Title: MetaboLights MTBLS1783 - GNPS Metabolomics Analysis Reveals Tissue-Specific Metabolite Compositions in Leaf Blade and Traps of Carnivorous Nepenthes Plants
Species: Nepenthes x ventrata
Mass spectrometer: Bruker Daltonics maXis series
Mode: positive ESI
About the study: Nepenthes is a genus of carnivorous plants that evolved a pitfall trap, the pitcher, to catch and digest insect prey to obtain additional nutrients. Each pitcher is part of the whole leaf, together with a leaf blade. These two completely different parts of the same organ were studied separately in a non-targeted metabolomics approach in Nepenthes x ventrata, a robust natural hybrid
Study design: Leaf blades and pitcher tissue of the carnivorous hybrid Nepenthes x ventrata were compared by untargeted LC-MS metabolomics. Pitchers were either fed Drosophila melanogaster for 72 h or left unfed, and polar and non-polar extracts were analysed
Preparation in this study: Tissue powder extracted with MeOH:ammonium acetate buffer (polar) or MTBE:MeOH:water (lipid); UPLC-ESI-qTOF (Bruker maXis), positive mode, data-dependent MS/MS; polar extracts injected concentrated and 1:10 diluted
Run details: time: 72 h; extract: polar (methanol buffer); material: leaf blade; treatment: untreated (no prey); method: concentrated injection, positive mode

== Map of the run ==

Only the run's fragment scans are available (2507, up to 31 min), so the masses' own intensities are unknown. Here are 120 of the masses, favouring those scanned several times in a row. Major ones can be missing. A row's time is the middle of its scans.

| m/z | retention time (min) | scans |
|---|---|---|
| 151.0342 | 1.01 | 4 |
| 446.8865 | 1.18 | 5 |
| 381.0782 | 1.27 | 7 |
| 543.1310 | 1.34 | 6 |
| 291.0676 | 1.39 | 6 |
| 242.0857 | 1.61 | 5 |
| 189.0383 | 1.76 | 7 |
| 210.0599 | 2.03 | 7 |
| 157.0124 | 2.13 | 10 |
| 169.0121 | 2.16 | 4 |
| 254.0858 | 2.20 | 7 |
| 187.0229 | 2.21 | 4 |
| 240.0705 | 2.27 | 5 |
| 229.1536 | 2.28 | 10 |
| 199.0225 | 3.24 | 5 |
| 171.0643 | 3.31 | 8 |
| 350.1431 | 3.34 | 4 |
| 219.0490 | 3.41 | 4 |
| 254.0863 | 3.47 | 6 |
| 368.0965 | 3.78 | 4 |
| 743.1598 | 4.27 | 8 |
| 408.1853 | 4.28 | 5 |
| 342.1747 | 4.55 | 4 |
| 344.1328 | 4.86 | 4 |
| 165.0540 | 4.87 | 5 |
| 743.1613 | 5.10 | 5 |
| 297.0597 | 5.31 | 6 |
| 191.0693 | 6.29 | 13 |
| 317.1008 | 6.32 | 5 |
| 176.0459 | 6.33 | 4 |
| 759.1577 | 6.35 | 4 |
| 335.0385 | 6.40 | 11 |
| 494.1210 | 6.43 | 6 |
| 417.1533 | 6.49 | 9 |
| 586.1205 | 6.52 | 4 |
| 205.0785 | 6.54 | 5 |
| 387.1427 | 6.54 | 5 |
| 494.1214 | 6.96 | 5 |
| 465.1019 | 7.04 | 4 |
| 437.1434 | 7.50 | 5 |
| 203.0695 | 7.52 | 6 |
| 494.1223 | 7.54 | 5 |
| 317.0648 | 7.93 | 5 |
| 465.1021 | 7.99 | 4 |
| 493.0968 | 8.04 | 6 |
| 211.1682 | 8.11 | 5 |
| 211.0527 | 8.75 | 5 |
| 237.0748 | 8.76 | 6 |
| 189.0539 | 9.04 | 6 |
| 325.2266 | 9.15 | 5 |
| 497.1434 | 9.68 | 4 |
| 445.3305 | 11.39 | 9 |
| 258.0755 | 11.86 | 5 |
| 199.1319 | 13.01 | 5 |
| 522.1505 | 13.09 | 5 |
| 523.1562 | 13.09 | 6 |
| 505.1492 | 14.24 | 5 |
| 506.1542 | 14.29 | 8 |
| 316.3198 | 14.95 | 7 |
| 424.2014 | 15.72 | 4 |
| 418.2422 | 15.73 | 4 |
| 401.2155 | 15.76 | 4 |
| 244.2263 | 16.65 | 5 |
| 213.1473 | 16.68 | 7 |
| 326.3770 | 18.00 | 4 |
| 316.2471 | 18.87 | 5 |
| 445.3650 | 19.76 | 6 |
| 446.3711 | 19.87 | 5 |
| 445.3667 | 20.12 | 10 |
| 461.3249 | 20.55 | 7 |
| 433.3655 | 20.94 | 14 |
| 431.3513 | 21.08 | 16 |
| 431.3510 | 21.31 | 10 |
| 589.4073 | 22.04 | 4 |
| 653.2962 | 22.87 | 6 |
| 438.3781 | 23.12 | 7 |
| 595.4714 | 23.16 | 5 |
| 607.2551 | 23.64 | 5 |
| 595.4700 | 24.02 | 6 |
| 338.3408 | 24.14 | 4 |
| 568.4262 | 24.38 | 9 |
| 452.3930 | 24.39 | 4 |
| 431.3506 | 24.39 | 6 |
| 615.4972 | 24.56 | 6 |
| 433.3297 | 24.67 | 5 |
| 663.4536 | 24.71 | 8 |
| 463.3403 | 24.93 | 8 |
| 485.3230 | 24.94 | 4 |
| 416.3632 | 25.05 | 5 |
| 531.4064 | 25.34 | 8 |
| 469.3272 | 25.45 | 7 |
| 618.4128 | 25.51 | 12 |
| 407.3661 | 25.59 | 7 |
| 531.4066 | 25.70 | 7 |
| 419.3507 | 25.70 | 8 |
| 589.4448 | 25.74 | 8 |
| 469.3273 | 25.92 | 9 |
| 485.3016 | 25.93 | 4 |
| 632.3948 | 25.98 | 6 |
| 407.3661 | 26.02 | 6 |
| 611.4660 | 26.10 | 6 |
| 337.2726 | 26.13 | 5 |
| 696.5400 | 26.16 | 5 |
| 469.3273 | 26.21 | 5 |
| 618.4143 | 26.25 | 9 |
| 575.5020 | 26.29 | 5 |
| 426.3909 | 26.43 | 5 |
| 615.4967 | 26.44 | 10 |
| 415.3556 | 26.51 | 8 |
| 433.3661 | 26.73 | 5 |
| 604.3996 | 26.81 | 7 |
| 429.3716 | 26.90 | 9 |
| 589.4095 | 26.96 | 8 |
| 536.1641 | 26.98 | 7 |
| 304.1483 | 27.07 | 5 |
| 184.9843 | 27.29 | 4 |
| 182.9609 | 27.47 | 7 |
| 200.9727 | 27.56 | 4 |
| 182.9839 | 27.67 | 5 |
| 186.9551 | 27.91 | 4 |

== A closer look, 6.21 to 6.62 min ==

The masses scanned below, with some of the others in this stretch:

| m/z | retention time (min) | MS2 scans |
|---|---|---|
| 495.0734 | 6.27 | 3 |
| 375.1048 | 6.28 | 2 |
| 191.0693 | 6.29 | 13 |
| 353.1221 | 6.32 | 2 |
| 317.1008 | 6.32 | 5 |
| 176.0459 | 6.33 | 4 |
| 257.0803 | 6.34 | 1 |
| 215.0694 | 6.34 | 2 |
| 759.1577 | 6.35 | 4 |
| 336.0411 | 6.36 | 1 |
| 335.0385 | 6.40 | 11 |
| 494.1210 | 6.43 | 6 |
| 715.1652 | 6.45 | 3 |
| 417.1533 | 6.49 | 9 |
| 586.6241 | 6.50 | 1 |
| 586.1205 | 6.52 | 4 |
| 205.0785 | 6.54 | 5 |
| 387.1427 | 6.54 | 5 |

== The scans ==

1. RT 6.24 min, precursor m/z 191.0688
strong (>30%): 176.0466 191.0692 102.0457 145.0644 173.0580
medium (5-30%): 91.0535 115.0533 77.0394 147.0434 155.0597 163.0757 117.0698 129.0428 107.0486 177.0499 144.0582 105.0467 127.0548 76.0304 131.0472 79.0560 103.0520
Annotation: Composition C11H11O3+; not identified further.
Assigned peaks: m/z 191.0692 C11H11O3+ precursor; m/z 176.0466 C10H8O3+•; m/z 163.0757 C10H11O2+ (loss of CO); m/z 147.0434 C9H7O2+ (loss of C2H4O); m/z 145.0644 C10H9O+ (loss of CH2O2); m/z 127.0548 C10H7+ (loss of CH2O2 + H2O); m/z 117.0698 C9H9+ (loss of C2H2O3); m/z 115.0533 C9H7+ (loss of C2H4O3); m/z 107.0486 C7H7O+ (loss of C4H4O2); m/z 102.0457 C8H6+•; m/z 91.0535 C7H7+; m/z 77.0394 C6H5+; m/z 76.0304 C6H4+•

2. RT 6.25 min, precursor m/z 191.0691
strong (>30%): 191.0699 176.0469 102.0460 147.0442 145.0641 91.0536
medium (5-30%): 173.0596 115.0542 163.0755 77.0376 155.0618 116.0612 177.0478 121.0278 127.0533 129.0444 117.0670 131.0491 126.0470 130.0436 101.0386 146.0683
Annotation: Composition C11H11O3+; not identified further.
Assigned peaks: m/z 191.0699 C11H11O3+ precursor; m/z 176.0469 C10H8O3+•; m/z 173.0596 C11H9O2+ (loss of H2O); m/z 163.0755 C10H11O2+ (loss of CO); m/z 147.0442 C9H7O2+ (loss of C2H4O); m/z 145.0641 C10H9O+ (loss of CH2O2); m/z 131.0491 C9H7O+ (loss of C2H4O2); m/z 127.0533 C10H7+ (loss of CH2O2 + H2O); m/z 121.0278 C7H5O2+ (loss of C4H6O); m/z 116.0612 C9H8+•; m/z 115.0542 C9H7+ (loss of C2H4O3); m/z 102.0460 C8H6+•; m/z 101.0386 C8H5+ (loss of C3H6O3); m/z 91.0536 C7H7+; m/z 77.0376 C6H5+

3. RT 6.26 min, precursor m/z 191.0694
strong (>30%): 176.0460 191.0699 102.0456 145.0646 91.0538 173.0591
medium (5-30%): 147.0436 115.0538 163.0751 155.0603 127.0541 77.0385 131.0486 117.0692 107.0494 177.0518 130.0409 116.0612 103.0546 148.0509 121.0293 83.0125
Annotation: Composition C11H11O3+; not identified further.
Assigned peaks: m/z 191.0699 C11H11O3+ precursor; m/z 176.0460 C10H8O3+•; m/z 173.0591 C11H9O2+ (loss of H2O); m/z 163.0751 C10H11O2+ (loss of CO); m/z 147.0436 C9H7O2+ (loss of C2H4O); m/z 145.0646 C10H9O+ (loss of CH2O2); m/z 131.0486 C9H7O+ (loss of C2H4O2); m/z 127.0541 C10H7+ (loss of CH2O2 + H2O); m/z 117.0692 C9H9+ (loss of C2H2O3); m/z 115.0538 C9H7+ (loss of C2H4O3); m/z 107.0494 C7H7O+ (loss of C4H4O2); m/z 103.0546 C8H7+ (loss of C3H4O3); m/z 102.0456 C8H6+•; m/z 91.0538 C7H7+; m/z 83.0125 C4H3O2+; m/z 77.0385 C6H5+

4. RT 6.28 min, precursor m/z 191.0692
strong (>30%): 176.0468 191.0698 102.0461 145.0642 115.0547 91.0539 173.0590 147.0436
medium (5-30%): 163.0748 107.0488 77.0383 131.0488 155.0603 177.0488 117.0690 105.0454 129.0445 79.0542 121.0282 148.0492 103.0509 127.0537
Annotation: Composition C11H11O3+; not identified further.
Assigned peaks: m/z 191.0698 C11H11O3+ precursor; m/z 176.0468 C10H8O3+•; m/z 173.0590 C11H9O2+ (loss of H2O); m/z 163.0748 C10H11O2+ (loss of CO); m/z 147.0436 C9H7O2+ (loss of C2H4O); m/z 145.0642 C10H9O+ (loss of CH2O2); m/z 131.0488 C9H7O+ (loss of C2H4O2); m/z 127.0537 C10H7+ (loss of CH2O2 + H2O); m/z 121.0282 C7H5O2+ (loss of C4H6O); m/z 117.0690 C9H9+ (loss of C2H2O3); m/z 115.0547 C9H7+ (loss of C2H4O3); m/z 107.0488 C7H7O+ (loss of C4H4O2); m/z 102.0461 C8H6+•; m/z 91.0539 C7H7+; m/z 79.0542 C6H7+; m/z 77.0383 C6H5+

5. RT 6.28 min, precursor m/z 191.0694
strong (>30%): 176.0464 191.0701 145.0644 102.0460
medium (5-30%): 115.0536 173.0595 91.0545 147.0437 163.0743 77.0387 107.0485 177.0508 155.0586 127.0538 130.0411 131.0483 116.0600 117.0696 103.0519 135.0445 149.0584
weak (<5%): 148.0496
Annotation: Composition C11H11O3+; not identified further.
Assigned peaks: m/z 191.0701 C11H11O3+ precursor; m/z 176.0464 C10H8O3+•; m/z 173.0595 C11H9O2+ (loss of H2O); m/z 163.0743 C10H11O2+ (loss of CO); m/z 149.0584 C9H9O2+ (loss of C2H2O); m/z 147.0437 C9H7O2+ (loss of C2H4O); m/z 145.0644 C10H9O+ (loss of CH2O2); m/z 135.0445 C8H7O2+ (loss of C3H4O); m/z 131.0483 C9H7O+ (loss of C2H4O2); m/z 127.0538 C10H7+ (loss of CH2O2 + H2O); m/z 117.0696 C9H9+ (loss of C2H2O3); m/z 115.0536 C9H7+ (loss of C2H4O3); m/z 107.0485 C7H7O+ (loss of C4H4O2); m/z 102.0460 C8H6+•; m/z 91.0545 C7H7+; m/z 77.0387 C6H5+

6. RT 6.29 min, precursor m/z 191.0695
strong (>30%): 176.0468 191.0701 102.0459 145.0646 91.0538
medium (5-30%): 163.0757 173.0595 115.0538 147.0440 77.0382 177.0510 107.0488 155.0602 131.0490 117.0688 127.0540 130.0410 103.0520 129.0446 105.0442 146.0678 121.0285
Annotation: Composition C11H11O3+; not identified further.
Assigned peaks: m/z 191.0701 C11H11O3+ precursor; m/z 176.0468 C10H8O3+•; m/z 173.0595 C11H9O2+ (loss of H2O); m/z 163.0757 C10H11O2+ (loss of CO); m/z 147.0440 C9H7O2+ (loss of C2H4O); m/z 145.0646 C10H9O+ (loss of CH2O2); m/z 131.0490 C9H7O+ (loss of C2H4O2); m/z 127.0540 C10H7+ (loss of CH2O2 + H2O); m/z 121.0285 C7H5O2+ (loss of C4H6O); m/z 117.0688 C9H9+ (loss of C2H2O3); m/z 115.0538 C9H7+ (loss of C2H4O3); m/z 107.0488 C7H7O+ (loss of C4H4O2); m/z 102.0459 C8H6+•; m/z 91.0538 C7H7+; m/z 77.0382 C6H5+

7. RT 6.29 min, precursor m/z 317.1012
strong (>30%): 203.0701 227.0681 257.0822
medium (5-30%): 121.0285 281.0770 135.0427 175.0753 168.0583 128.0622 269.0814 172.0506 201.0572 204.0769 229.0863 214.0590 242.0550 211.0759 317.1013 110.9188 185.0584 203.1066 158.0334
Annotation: Composition C17H17O6+; not identified further.
Assigned peaks: m/z 317.1013 C17H17O6+ precursor; m/z 269.0814 C16H13O4+ (loss of CH4O2); m/z 229.0863 C14H13O3+ (loss of C3H4O3); m/z 211.0759 C14H11O2+; m/z 204.0769 C12H12O3+•; m/z 203.1066 C13H15O2+; m/z 203.0701 C12H11O3+; m/z 185.0584 C12H9O2+; m/z 175.0753 C11H11O2+; m/z 172.0506 C11H8O2+•; m/z 128.0622 C10H8+•; m/z 121.0285 C7H5O2+

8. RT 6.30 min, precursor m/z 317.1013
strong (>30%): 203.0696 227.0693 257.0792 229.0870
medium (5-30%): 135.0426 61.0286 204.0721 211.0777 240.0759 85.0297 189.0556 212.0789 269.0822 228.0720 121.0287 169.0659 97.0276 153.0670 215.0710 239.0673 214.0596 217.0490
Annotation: Composition C17H17O6+; not identified further.
Assigned peaks: m/z 257.0792 C15H13O4+ (loss of C2H4O2); m/z 227.0693 C14H11O3+ (loss of C3H6O3); m/z 217.0490 C12H9O4+; m/z 215.0710 C13H11O3+; m/z 203.0696 C12H11O3+; m/z 121.0287 C7H5O2+; m/z 97.0276 C5H5O2+; m/z 61.0286 C2H5O2+

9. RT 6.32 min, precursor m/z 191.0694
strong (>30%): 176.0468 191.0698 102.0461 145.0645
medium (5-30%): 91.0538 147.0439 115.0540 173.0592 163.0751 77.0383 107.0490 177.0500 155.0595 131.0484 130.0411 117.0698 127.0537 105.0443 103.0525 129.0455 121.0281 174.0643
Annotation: Composition C11H11O3+; not identified further.
Assigned peaks: m/z 191.0698 C11H11O3+ precursor; m/z 176.0468 C10H8O3+•; m/z 173.0592 C11H9O2+ (loss of H2O); m/z 163.0751 C10H11O2+ (loss of CO); m/z 147.0439 C9H7O2+ (loss of C2H4O); m/z 145.0645 C10H9O+ (loss of CH2O2); m/z 131.0484 C9H7O+ (loss of C2H4O2); m/z 130.0411 C9H6O+•; m/z 127.0537 C10H7+ (loss of CH2O2 + H2O); m/z 121.0281 C7H5O2+ (loss of C4H6O); m/z 117.0698 C9H9+ (loss of C2H2O3); m/z 115.0540 C9H7+ (loss of C2H4O3); m/z 107.0490 C7H7O+ (loss of C4H4O2); m/z 102.0461 C8H6+•; m/z 91.0538 C7H7+; m/z 77.0383 C6H5+

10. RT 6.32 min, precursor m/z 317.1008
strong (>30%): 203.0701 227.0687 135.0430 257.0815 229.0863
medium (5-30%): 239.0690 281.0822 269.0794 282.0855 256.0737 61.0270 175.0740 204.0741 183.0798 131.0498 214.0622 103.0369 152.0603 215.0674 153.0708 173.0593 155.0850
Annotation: Ion C17H17O6+, likely [M+H]+ of C17H16O6; structure open.
Assigned peaks: m/z 269.0794 C16H13O4+ (loss of CH4O2); m/z 257.0815 C15H13O4+ (loss of C2H4O2); m/z 256.0737 C15H12O4+•; m/z 239.0690 C15H11O3+ (loss of C2H6O3); m/z 229.0863 C14H13O3+ (loss of C3H4O3); m/z 227.0687 C14H11O3+ (loss of C3H6O3); m/z 214.0622 C13H10O3+•; m/z 203.0701 C12H11O3+; m/z 183.0798 C13H11O+; m/z 175.0740 C11H11O2+; m/z 173.0593 C11H9O2+; m/z 155.0850 C12H11+; m/z 135.0430 C8H7O2+; m/z 131.0498 C9H7O+

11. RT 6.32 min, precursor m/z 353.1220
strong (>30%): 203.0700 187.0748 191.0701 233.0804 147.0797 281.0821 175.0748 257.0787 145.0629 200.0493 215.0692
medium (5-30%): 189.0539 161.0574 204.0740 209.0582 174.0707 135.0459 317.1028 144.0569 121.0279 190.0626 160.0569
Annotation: Ion C17H21O8+, likely [M+H]+ of C17H20O8; structure open.
Assigned peaks: m/z 317.1028 C17H17O6+ (loss of 2 H2O); m/z 257.0787 C15H13O4+; m/z 233.0804 C13H13O4+; m/z 215.0692 C13H11O3+; m/z 209.0582 C14H9O2+; m/z 203.0700 C12H11O3+; m/z 191.0701 C11H11O3+; m/z 190.0626 C11H10O3+•; m/z 189.0539 C11H9O3+; m/z 187.0748 C12H11O2+; m/z 175.0748 C11H11O2+; m/z 147.0797 C10H11O+; m/z 144.0569 C10H8O+•; m/z 121.0279 C7H5O2+

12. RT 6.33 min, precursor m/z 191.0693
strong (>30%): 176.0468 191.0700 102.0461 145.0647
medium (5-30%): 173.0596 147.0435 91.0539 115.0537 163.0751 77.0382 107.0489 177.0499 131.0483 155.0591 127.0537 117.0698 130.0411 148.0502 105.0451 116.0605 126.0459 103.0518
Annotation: Composition C11H11O3+; not identified further.
Assigned peaks: m/z 191.0700 C11H11O3+ precursor; m/z 176.0468 C10H8O3+•; m/z 173.0596 C11H9O2+ (loss of H2O); m/z 163.0751 C10H11O2+ (loss of CO); m/z 147.0435 C9H7O2+ (loss of C2H4O); m/z 145.0647 C10H9O+ (loss of CH2O2); m/z 131.0483 C9H7O+ (loss of C2H4O2); m/z 127.0537 C10H7+ (loss of CH2O2 + H2O); m/z 117.0698 C9H9+ (loss of C2H2O3); m/z 115.0537 C9H7+ (loss of C2H4O3); m/z 107.0489 C7H7O+ (loss of C4H4O2); m/z 102.0461 C8H6+•; m/z 91.0539 C7H7+; m/z 77.0382 C6H5+

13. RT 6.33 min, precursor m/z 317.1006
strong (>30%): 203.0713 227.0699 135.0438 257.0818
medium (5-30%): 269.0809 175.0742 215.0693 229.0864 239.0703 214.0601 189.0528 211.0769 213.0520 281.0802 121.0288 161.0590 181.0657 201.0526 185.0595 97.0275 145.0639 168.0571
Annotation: Elutes with scan 11, and together they fit one molecule, C17H20O8, as [M+H]+ there and [M+H-2H2O]+ here. So this ion is probably C17H17O6+.
Assigned peaks: m/z 281.0802 C17H13O4+ (loss of 2 H2O); m/z 269.0809 C16H13O4+ (loss of CH4O2); m/z 257.0818 C15H13O4+ (loss of C2H4O2); m/z 239.0703 C15H11O3+ (loss of C2H6O3); m/z 229.0864 C14H13O3+ (loss of C3H4O3); m/z 227.0699 C14H11O3+ (loss of C3H6O3); m/z 215.0693 C13H11O3+; m/z 185.0595 C12H9O2+; m/z 175.0742 C11H11O2+; m/z 168.0571 C12H8O+•; m/z 161.0590 C10H9O2+; m/z 145.0639 C10H9O+; m/z 135.0438 C8H7O2+; m/z 121.0288 C7H5O2+; m/z 97.0275 C5H5O2+

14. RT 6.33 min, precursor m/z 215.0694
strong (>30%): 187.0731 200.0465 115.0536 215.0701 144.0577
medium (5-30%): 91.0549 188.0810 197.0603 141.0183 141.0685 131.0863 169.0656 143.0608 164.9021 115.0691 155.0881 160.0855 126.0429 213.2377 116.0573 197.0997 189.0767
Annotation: Composition C13H11O3+; not identified further. This scan alone may not settle the call.

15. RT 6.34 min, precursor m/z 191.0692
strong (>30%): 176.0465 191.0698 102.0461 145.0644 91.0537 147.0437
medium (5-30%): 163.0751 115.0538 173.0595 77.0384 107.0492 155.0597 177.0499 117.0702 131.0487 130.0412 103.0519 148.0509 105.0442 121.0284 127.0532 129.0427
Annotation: Composition C11H11O3+; not identified further.
Assigned peaks: m/z 191.0698 C11H11O3+ precursor; m/z 176.0465 C10H8O3+•; m/z 173.0595 C11H9O2+ (loss of H2O); m/z 163.0751 C10H11O2+ (loss of CO); m/z 147.0437 C9H7O2+ (loss of C2H4O); m/z 145.0644 C10H9O+ (loss of CH2O2); m/z 131.0487 C9H7O+ (loss of C2H4O2); m/z 127.0532 C10H7+ (loss of CH2O2 + H2O); m/z 121.0284 C7H5O2+ (loss of C4H6O); m/z 117.0702 C9H9+ (loss of C2H2O3); m/z 115.0538 C9H7+ (loss of C2H4O3); m/z 107.0492 C7H7O+ (loss of C4H4O2); m/z 102.0461 C8H6+•; m/z 91.0537 C7H7+; m/z 77.0384 C6H5+

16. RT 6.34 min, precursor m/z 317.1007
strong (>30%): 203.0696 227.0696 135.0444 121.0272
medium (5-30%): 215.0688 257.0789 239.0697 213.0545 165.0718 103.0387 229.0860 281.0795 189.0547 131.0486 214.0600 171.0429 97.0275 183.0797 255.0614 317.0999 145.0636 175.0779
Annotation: Elutes with scan 11, and together they fit one molecule, C17H20O8, as [M+H]+ there and [M+H-2H2O]+ here. That would make the ion C17H17O6+.
Assigned peaks: m/z 317.0999 C17H17O6+ precursor; m/z 281.0795 C17H13O4+ (loss of 2 H2O); m/z 257.0789 C15H13O4+ (loss of C2H4O2); m/z 239.0697 C15H11O3+ (loss of C2H6O3); m/z 229.0860 C14H13O3+ (loss of C3H4O3); m/z 227.0696 C14H11O3+ (loss of C3H6O3); m/z 215.0688 C13H11O3+; m/z 213.0545 C13H9O3+; m/z 203.0696 C12H11O3+; m/z 189.0547 C11H9O3+; m/z 183.0797 C13H11O+; m/z 171.0429 C11H7O2+; m/z 145.0636 C10H9O+; m/z 135.0444 C8H7O2+; m/z 131.0486 C9H7O+; m/z 121.0272 C7H5O2+; m/z 103.0387 C4H7O3+; m/z 97.0275 C5H5O2+

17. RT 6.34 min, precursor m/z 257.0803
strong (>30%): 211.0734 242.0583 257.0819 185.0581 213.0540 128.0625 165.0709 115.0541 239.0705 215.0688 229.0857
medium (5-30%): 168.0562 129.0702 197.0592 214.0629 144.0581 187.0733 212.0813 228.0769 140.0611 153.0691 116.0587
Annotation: Composition C15H13O4+; not identified further.
Assigned peaks: m/z 257.0819 C15H13O4+ precursor; m/z 242.0583 C14H10O4+•; m/z 239.0705 C15H11O3+ (loss of H2O); m/z 229.0857 C14H13O3+ (loss of CO); m/z 228.0769 C14H12O3+•; m/z 215.0688 C13H11O3+ (loss of C2H2O); m/z 214.0629 C13H10O3+•; m/z 213.0540 C13H9O3+ (loss of C2H4O); m/z 197.0592 C13H9O2+ (loss of C2H4O2); m/z 168.0562 C12H8O+•; m/z 153.0691 C12H9+; m/z 140.0611 C11H8+•; m/z 129.0702 C10H9+; m/z 128.0625 C10H8+•; m/z 115.0541 C9H7+

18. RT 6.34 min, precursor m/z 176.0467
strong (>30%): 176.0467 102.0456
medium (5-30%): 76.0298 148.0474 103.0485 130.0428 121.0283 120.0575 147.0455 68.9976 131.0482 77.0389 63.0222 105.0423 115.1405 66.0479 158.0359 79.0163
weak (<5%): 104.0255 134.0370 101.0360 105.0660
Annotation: Neutral losses: CH2O2 to 130.0428. Ranked ion formulas (unconfirmed): C6H11NO3P+, score 0.60. If right, neutral C6H10NO3P, [M+H]+. Under C6H11NO3P+: assigned product ions: 77.0389 C6H5+, 63.0222 C5H3+.

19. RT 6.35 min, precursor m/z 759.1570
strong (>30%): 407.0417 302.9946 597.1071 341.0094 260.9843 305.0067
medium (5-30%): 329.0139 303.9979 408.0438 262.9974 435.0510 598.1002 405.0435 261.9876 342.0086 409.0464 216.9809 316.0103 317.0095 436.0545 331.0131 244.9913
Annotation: Neutral losses: C6H10O5 to 597.1071, C12H20O10 to 435.0510.

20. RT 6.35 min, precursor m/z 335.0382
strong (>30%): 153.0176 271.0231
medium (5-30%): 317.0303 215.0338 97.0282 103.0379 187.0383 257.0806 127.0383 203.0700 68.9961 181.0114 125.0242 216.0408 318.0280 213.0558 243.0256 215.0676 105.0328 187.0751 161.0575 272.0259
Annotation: Ion C15H11O9+, likely [M+H]+ of C15H10O9; structure open.
Assigned peaks: m/z 317.0303 C15H9O8+ (loss of H2O); m/z 215.0338 C12H7O4+; m/z 203.0700 C12H11O3+; m/z 187.0383 C11H7O3+; m/z 153.0176 C7H5O4+; m/z 105.0328 C7H5O+; m/z 97.0282 C5H5O2+; m/z 68.9961 C3HO2+

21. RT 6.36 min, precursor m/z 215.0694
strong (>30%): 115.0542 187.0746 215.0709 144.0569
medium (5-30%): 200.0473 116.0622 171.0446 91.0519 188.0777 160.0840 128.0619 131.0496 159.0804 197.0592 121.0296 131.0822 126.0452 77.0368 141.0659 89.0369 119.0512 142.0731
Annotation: Composition C13H11O3+; not identified further.
Assigned peaks: m/z 215.0709 C13H11O3+ precursor; m/z 200.0473 C12H8O3+•; m/z 197.0592 C13H9O2+ (loss of H2O); m/z 187.0746 C12H11O2+ (loss of CO); m/z 171.0446 C11H7O2+ (loss of C2H4O); m/z 159.0804 C11H11O+ (loss of C2O2); m/z 144.0569 C10H8O+•; m/z 131.0496 C9H7O+ (loss of C4H4O2); m/z 128.0619 C10H8+•; m/z 116.0622 C9H8+•; m/z 115.0542 C9H7+

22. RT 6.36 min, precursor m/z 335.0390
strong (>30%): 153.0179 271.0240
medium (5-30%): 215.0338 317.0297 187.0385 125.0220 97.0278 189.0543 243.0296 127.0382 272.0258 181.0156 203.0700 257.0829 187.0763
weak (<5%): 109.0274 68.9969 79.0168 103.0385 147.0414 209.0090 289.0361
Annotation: Composition C15H11O9+; not identified further.
Assigned peaks: m/z 317.0297 C15H9O8+ (loss of H2O); m/z 243.0296 C13H7O5+ (loss of C2H4O4); m/z 215.0338 C12H7O4+; m/z 203.0700 C12H11O3+; m/z 189.0543 C11H9O3+; m/z 187.0385 C11H7O3+; m/z 153.0179 C7H5O4+; m/z 125.0220 C6H5O3+; m/z 109.0274 C6H5O2+; m/z 97.0278 C5H5O2+; m/z 79.0168 C5H3O+; m/z 68.9969 C3HO2+

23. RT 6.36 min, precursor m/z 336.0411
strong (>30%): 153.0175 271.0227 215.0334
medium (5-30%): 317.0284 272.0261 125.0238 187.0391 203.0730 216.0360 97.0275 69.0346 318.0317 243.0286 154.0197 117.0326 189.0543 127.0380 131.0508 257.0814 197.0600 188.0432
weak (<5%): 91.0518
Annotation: Best ion formula, uncertain: C15H11O9+. The selected precursor is its M+1 isotope peak.

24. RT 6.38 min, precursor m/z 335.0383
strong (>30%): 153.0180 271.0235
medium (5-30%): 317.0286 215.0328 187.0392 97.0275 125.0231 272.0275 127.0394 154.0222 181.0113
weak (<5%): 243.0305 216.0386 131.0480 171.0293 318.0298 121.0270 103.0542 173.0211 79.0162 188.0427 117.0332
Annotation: Ion C15H11O9+, likely [M+H]+ of C15H10O9; structure open.
Assigned peaks: m/z 317.0286 C15H9O8+ (loss of H2O); m/z 215.0328 C12H7O4+; m/z 187.0392 C11H7O3+; m/z 153.0180 C7H5O4+; m/z 131.0480 C9H7O+; m/z 125.0231 C6H5O3+; m/z 97.0275 C5H5O2+

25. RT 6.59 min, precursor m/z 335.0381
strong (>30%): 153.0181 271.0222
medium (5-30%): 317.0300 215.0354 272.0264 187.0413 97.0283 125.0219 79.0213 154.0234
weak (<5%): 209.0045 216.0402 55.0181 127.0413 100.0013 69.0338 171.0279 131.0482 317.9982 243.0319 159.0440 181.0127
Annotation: Ion C15H11O9+, likely [M+H]+ of C15H10O9; structure open.
Assigned peaks: m/z 317.0300 C15H9O8+ (loss of H2O); m/z 153.0181 C7H5O4+; m/z 97.0283 C5H5O2+

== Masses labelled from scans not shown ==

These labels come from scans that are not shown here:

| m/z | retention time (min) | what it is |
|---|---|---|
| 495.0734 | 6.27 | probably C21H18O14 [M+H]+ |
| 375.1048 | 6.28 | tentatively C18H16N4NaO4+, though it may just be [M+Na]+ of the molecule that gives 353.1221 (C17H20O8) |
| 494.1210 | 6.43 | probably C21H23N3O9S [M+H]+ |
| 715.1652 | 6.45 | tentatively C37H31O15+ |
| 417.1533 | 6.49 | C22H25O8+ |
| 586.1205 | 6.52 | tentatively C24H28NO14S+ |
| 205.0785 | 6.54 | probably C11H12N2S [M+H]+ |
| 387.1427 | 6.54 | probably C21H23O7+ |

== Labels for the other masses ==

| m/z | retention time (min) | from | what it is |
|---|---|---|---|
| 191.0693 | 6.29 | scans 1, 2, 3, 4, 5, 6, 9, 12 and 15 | C11H11O3+ |
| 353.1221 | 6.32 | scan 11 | probably C17H20O8 [M+H]+ |
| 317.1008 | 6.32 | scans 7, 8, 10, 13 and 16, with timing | probably [M+H-2H2O]+ of the molecule that gives 353.1221 (C17H20O8) |
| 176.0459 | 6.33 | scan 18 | no label |
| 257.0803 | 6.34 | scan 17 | C15H13O4+ |
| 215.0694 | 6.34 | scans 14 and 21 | probably C13H11O3+ |
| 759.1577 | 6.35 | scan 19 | no label |
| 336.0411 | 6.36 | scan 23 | perhaps an isotope peak of C15H11O9+ |
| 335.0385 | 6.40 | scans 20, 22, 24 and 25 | probably C15H10O9 [M+H]+ |
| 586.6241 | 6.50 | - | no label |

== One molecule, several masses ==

- At 6.32 min, 2 masses probably come from one molecule, C17H20O8: 353.1221 [M+H]+ and 317.1008 [M+H-2H2O]+.